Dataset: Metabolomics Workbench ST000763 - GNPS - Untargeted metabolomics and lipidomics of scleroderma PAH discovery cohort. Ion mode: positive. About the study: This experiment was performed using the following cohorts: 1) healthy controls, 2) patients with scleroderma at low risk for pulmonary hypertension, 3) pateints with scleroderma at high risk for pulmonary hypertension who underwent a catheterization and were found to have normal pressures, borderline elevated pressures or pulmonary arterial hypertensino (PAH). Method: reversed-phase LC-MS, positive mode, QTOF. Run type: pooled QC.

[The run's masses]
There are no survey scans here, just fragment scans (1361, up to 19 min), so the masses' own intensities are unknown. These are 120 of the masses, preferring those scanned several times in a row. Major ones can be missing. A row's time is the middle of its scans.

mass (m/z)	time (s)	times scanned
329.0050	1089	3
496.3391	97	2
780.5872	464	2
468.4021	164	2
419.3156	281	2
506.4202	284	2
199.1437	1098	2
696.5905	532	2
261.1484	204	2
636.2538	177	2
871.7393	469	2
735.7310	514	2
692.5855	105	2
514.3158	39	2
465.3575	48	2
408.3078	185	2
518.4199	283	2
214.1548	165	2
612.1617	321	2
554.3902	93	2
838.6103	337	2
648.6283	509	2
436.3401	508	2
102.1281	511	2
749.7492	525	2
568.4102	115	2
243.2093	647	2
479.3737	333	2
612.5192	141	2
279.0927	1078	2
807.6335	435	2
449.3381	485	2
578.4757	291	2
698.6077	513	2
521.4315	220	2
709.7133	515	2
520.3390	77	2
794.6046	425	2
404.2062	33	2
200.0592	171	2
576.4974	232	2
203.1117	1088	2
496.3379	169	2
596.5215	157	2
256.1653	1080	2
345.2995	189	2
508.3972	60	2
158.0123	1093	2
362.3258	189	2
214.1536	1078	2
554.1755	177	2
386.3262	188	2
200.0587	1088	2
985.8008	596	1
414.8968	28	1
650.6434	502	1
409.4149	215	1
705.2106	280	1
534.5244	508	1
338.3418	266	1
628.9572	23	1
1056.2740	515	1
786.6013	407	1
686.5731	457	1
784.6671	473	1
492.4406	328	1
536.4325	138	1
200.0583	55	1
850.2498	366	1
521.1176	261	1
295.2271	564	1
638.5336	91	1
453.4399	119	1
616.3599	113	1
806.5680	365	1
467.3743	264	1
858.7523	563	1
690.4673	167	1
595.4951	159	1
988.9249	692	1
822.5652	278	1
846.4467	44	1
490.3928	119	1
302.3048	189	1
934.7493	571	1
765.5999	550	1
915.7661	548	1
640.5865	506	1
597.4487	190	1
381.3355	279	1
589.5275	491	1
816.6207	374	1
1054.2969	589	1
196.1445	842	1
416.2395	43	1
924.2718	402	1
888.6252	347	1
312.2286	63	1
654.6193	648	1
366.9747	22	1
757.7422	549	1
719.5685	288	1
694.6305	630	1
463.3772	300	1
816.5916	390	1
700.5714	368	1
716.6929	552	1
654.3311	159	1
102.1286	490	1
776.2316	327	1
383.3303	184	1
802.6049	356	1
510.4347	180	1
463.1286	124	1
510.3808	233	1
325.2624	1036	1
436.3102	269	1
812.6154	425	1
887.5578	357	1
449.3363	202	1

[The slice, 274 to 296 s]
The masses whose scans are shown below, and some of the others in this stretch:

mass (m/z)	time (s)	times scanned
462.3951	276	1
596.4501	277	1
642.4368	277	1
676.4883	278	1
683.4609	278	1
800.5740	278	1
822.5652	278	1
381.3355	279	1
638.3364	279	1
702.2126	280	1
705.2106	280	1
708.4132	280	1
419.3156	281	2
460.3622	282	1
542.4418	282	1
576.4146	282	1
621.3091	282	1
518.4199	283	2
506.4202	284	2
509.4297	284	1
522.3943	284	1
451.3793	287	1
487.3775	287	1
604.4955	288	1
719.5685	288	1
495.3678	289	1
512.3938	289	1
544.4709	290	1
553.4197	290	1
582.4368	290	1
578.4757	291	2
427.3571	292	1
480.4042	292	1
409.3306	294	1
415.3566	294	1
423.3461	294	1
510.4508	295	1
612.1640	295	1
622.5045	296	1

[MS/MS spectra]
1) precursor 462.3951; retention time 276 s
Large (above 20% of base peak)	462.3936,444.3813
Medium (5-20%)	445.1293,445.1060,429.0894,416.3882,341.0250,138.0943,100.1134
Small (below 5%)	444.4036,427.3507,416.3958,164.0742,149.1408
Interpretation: Formula candidates: C29H52NO3+ 0.86. Top candidate: [M+H]+ of C29H51NO3. Assuming C29H52NO3+: fragments: 444.3813 C29H50NO2+, 416.3882 C28H50NO+.

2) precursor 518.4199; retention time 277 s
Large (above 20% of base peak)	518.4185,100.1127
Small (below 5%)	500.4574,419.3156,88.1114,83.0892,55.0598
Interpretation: Formula candidates: C32H56NO4+ 0.62. Assuming C32H56NO4+: fragment formulas: 419.3156 C26H43O4+, 100.1127 C6H14N+.

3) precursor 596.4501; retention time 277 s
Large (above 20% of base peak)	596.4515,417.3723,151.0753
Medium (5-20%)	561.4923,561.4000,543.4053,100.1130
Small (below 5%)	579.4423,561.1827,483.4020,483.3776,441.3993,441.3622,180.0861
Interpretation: Likely formula C34H58O7 ([M+NH4]+, ion C34H62NO7+). Confidence 0.95. Likely class: Prenol lipids.
Peak formulas, by exact mass: 596.4515 precursor | 543.4053 C34H55O5+ (loss of 2 H2O + NH3) | 417.3723 C28H49O2+ (loss of C6H13NO5) | 151.0753 C9H11O2+
Structure candidates for C34H58O7 [M+NH4]+, most likely first: Cc1c(OC2OC(CO)C(O)C(O)C2O)cc2c(c1C)OC(C)(CCCC(C)CCCC(C)CCCC(C)C)CC2 (in silico) (0.08) | Cc1c(C)c2c(c(C3OC(CO)C(O)C(O)C3O)c1O)CCC(C)(CCCC(C)CCCC(C)CCCC(C)C)O2 (0.05) | not listed (0.87)

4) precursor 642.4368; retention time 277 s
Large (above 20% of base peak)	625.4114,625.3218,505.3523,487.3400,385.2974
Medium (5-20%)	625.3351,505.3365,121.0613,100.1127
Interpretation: Formula candidates: C38H60NO7+ 0.57. Assuming C38H60NO7+: fragment formulas: 625.4114 C38H57O7+, 505.3523 C30H49O6+, 487.3400 C30H47O5+. Precursor loses NH3 to 625.4114.

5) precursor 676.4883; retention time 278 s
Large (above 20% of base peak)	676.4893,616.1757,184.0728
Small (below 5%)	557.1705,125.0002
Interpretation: Ion formula C36H71NO8P+; adduct and structure open.

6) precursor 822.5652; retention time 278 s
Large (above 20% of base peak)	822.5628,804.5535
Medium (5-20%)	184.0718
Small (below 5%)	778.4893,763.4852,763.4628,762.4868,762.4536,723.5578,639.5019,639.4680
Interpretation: Likely the lipid PC 38:6;O (C46H80NO9P, [M+H]+). Confidence 0.82.
Peak formulas, by exact mass: 822.5628 precursor | 804.5535 C46H79NO8P+ (loss of H2O)

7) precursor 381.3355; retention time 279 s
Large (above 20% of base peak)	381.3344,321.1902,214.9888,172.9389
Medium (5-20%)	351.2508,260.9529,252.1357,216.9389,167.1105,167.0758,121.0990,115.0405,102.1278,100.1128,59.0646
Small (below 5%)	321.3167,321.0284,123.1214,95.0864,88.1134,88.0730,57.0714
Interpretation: Precursor loses C2H4O2 to 321.3167. By mass alone: 102.1278 C6H16N+, 100.1128 C6H14N+.

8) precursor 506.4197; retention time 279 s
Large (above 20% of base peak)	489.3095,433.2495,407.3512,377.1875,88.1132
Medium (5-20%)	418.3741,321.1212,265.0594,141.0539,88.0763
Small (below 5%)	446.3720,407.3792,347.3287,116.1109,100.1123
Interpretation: By mass alone: 88.1132 C5H14N+, 88.0763 C4H10NO+.

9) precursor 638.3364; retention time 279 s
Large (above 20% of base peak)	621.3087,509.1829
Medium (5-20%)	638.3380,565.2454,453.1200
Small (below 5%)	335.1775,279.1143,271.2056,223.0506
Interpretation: Ion formula probably C33H54NO7P2+. Confidence 0.59.
Peak formulas, by exact mass: 638.3380 precursor | 621.3087 C33H51O7P2+ (loss of NH3) | 565.2454 C29H43O7P2+ (loss of C4H11N) | 509.1829 C25H35O7P2+ (loss of C8H19N) | 453.1200 C21H27O7P2+ (loss of C12H27N)
Structure candidates for C33H50O7P2 [M+NH4]+, most likely first: CC(C)(C)c1ccc(OP2OCC3(CO2)COP(=O)(Oc2ccc(C(C)(C)C)cc2C(C)(C)C)OC3)c(C(C)(C)C)c1 (0.39) | not listed (0.61)

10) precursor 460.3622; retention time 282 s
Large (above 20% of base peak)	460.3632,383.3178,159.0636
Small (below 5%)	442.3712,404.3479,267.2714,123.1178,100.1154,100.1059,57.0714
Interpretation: Ion formula probably C25H50NO6+.
Peak formulas, by exact mass: 460.3632 precursor | 383.3178 C23H43O4+ (loss of C2H7NO2)

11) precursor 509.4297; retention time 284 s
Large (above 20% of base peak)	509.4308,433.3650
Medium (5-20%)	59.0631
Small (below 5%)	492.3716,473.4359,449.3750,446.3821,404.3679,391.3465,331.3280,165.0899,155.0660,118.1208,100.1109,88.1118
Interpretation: By mass alone: 100.1109 C6H14N+, 88.1118 C5H14N+.

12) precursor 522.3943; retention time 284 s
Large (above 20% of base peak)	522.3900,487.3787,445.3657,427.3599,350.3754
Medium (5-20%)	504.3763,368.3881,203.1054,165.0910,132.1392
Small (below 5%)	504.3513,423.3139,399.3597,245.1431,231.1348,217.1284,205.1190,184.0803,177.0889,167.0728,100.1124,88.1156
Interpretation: Tentatively the lipid LPE O-22:1 (C27H56NO6P, [M+H]+). A better scan would help confirm this. Confidence 0.68.
Peak formulas, by exact mass: 522.3900 precursor | 368.3881 C24H50NO+ (loss of C3H7O5P) | 203.1054 C13H15O2+ | 165.0910 C10H13O2+ | 132.1392 C7H18NO+ | 100.1124 C6H14N+

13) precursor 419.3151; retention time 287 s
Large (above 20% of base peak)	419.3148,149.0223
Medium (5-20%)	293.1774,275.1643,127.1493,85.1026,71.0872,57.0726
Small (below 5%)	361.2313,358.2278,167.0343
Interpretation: [M+H]+ of C26H42O4; probably Diisononyl phthalate, CC(C)CCCCCCOC(=O)c1ccccc1C(=O)OCCCCCCC(C)C or a near isomer. Confidence 0.76. Likely class: Benzene and substituted derivatives.
Peak formulas, by exact mass: 419.3148 precursor | 275.1643 C17H23O3+ (loss of C9H20O) | 149.0223 C8H5O3+ | 127.1493 C9H19+

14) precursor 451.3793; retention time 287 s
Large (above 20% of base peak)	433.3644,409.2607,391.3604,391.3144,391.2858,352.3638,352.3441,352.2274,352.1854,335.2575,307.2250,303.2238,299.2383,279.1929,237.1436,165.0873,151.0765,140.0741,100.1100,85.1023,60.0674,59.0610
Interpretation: Precursor loses C2H4O2 to 391.3604. By mass alone: 85.1023 C6H13+, 59.0610 C2H7N2+.

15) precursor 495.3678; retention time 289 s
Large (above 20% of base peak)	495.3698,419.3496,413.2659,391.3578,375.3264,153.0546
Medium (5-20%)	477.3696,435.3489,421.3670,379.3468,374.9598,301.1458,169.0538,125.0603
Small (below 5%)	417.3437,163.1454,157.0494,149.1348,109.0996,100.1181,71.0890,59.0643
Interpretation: Ion formula C29H51O6+; adduct and structure open. This ion alone may not settle the call. Confidence 0.95.
Peak formulas, by exact mass: 495.3698 precursor | 435.3489 C27H47O4+ (loss of C2H4O2) | 421.3670 C27H49O3+ (loss of C2H2O3) | 419.3496 C27H47O3+ (loss of C2H4O3) | 391.3578 C26H47O2+ (loss of C3H4O4) | 375.3264 C25H43O2+ (loss of C4H8O4) | 153.0546 C8H9O3+ | 125.0603 C7H9O2+

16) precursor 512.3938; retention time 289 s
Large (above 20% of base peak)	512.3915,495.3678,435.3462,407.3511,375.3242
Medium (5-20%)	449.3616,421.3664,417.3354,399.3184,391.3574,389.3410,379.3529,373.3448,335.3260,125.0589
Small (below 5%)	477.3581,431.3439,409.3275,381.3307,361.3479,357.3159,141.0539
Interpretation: Likely formula C29H50O6 ([M+NH4]+, ion C29H54NO6+). Confidence 0.95.
Peak formulas, by exact mass: 512.3915 precursor | 495.3678 C29H51O6+ (loss of NH3) | 477.3581 C29H49O5+ (loss of H2O + NH3) | 449.3616 C28H49O4+ (loss of CH5NO2) | 435.3462 C27H47O4+ (loss of C2H7NO2) | 421.3664 C27H49O3+ (loss of C2H5NO3) | 417.3354 C27H45O3+ | 407.3511 C26H47O3+ (loss of C3H7NO3) | 391.3574 C26H47O2+ (loss of C3H7NO4) | 389.3410 C26H45O2+ (loss of C3H9NO4) | 375.3242 C25H43O2+ (loss of C4H11NO4) | 373.3448 C26H45O+ (loss of C3H9NO5) | 361.3479 C25H45O+ (loss of C4H9NO5) | 141.0539 C7H9O3+ | 125.0589 C7H9O2+

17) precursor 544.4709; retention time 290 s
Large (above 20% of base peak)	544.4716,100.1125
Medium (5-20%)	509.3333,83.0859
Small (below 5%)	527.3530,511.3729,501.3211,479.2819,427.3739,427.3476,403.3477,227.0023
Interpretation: By mass alone: 100.1125 C6H14N+, 83.0859 C6H11+.

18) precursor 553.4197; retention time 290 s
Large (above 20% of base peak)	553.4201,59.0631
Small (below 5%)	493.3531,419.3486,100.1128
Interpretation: Ion formula C31H57N2O6+; adduct and structure open. This ion alone may not settle the call.

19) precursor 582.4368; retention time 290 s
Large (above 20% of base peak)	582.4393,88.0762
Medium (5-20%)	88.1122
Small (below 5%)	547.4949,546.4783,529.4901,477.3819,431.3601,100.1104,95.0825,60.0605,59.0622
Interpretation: Formula candidates: C33H60NO7+ 0.19. By mass alone: 88.1122 C5H14N+, 88.0762 C4H10NO+.

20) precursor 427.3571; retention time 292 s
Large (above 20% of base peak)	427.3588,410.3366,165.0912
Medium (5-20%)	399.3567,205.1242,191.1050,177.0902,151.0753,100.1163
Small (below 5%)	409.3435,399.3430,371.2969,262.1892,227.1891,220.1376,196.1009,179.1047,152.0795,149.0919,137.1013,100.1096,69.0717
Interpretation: Ion formula probably C29H47O2+. A better scan would help confirm this.

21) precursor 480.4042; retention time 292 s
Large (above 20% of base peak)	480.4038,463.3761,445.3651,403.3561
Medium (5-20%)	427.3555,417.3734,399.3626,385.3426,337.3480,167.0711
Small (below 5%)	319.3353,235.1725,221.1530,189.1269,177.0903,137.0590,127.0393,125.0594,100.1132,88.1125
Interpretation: Ion formula C29H54NO4+; adduct and structure open. Confidence 1.00.
Peak formulas, by exact mass: 480.4038 precursor | 463.3761 C29H51O4+ (loss of NH3) | 445.3651 C29H49O3+ (loss of H2O + NH3) | 427.3555 C29H47O2+ (loss of 2 H2O + NH3) | 417.3734 C28H49O2+ (loss of CH5NO2) | 403.3561 C27H47O2+ (loss of C2H7NO2) | 399.3626 C28H47O+ | 337.3480 C23H45O+ (loss of C6H9NO3) | 167.0711 C9H11O3+ | 137.0590 C8H9O2+ | 125.0594 C7H9O2+

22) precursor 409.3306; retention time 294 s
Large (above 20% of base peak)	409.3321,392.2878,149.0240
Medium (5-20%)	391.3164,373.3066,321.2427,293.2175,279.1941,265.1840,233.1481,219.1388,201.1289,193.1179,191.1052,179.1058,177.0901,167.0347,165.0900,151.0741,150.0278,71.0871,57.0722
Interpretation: Ion formula probably C25H45O4+. A better scan would help confirm this.

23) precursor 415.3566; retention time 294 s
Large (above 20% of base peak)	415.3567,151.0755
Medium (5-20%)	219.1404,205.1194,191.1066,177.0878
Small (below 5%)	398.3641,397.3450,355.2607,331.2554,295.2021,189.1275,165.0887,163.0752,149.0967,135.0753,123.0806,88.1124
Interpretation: Ion formula probably C28H47O2+. Confidence 0.86. Likely class: Prenol lipids. A better scan would help confirm this.
Peak formulas, by exact mass: 415.3567 precursor | 397.3450 C28H45O+ (loss of H2O) | 191.1066 C12H15O2+ | 163.0752 C10H11O2+ | 151.0755 C9H11O2+ | 149.0967 C10H13O+ | 123.0806 C8H11O+
Structure candidates for C28H46O2 [M+H]+, most likely first: CC(C)=CCCC(C)CCCC(C)CCCC1(C)CCc2cc(O)c(C)c(C)c2O1 (0.23) | CC(C)=CCCC(C)CCCC(C)CCCC1(C)CCc2c(C)c(O)cc(C)c2O1 (0.11) | not listed (0.66)

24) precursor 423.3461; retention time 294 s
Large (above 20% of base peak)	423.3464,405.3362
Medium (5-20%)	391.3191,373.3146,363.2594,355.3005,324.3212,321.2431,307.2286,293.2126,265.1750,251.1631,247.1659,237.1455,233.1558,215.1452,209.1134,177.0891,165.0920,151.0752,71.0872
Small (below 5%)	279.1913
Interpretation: Ion formula probably C26H47O4+. A better scan would help confirm this.

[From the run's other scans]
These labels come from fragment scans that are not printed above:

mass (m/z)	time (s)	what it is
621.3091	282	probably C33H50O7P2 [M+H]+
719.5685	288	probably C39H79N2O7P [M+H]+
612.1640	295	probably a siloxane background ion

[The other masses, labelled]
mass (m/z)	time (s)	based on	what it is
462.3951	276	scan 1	no label
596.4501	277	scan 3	probably C34H58O7 [M+NH4]+
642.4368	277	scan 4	no label
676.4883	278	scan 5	probably C36H71NO8P+
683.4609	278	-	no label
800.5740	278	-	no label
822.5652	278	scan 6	likely PC 38:6;O, C46H80NO9P [M+H]+
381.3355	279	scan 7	no label
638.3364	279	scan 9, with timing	probably [M+NH4]+ of the molecule that gives 621.3091 (C33H50O7P2)
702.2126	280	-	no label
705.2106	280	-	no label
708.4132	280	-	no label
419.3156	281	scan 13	likely Diisononyl phthalate or an isomer, C26H42O4 [M+H]+, usually a lab contaminant
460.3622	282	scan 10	tentatively C25H50NO6+
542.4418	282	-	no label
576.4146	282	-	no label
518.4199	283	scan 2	no label
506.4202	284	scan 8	no label
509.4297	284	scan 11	no label
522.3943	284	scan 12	tentatively LPE O-22:1, C27H56NO6P [M+H]+
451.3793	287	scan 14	no label
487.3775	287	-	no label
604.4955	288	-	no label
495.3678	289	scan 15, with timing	probably [M+H]+ of the molecule that gives 512.3938 (C29H50O6)
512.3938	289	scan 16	probably C29H50O6 [M+NH4]+
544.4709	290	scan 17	no label
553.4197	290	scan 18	probably C31H57N2O6+
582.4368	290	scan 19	no label
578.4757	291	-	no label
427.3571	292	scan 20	tentatively C29H47O2+
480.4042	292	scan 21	C29H54NO4+
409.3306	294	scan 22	tentatively C25H45O4+
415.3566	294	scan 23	tentatively C28H47O2+
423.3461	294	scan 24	tentatively C26H47O4+
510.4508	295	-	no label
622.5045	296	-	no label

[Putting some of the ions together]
- At 282 s, 2 masses probably come from one molecule, C33H50O7P2: 621.3091 [M+H]+ and 638.3364 [M+NH4]+.
- At 289 s, 2 masses probably come from one molecule, C29H50O6: 512.3938 [M+NH4]+ and 495.3678 [M+H]+.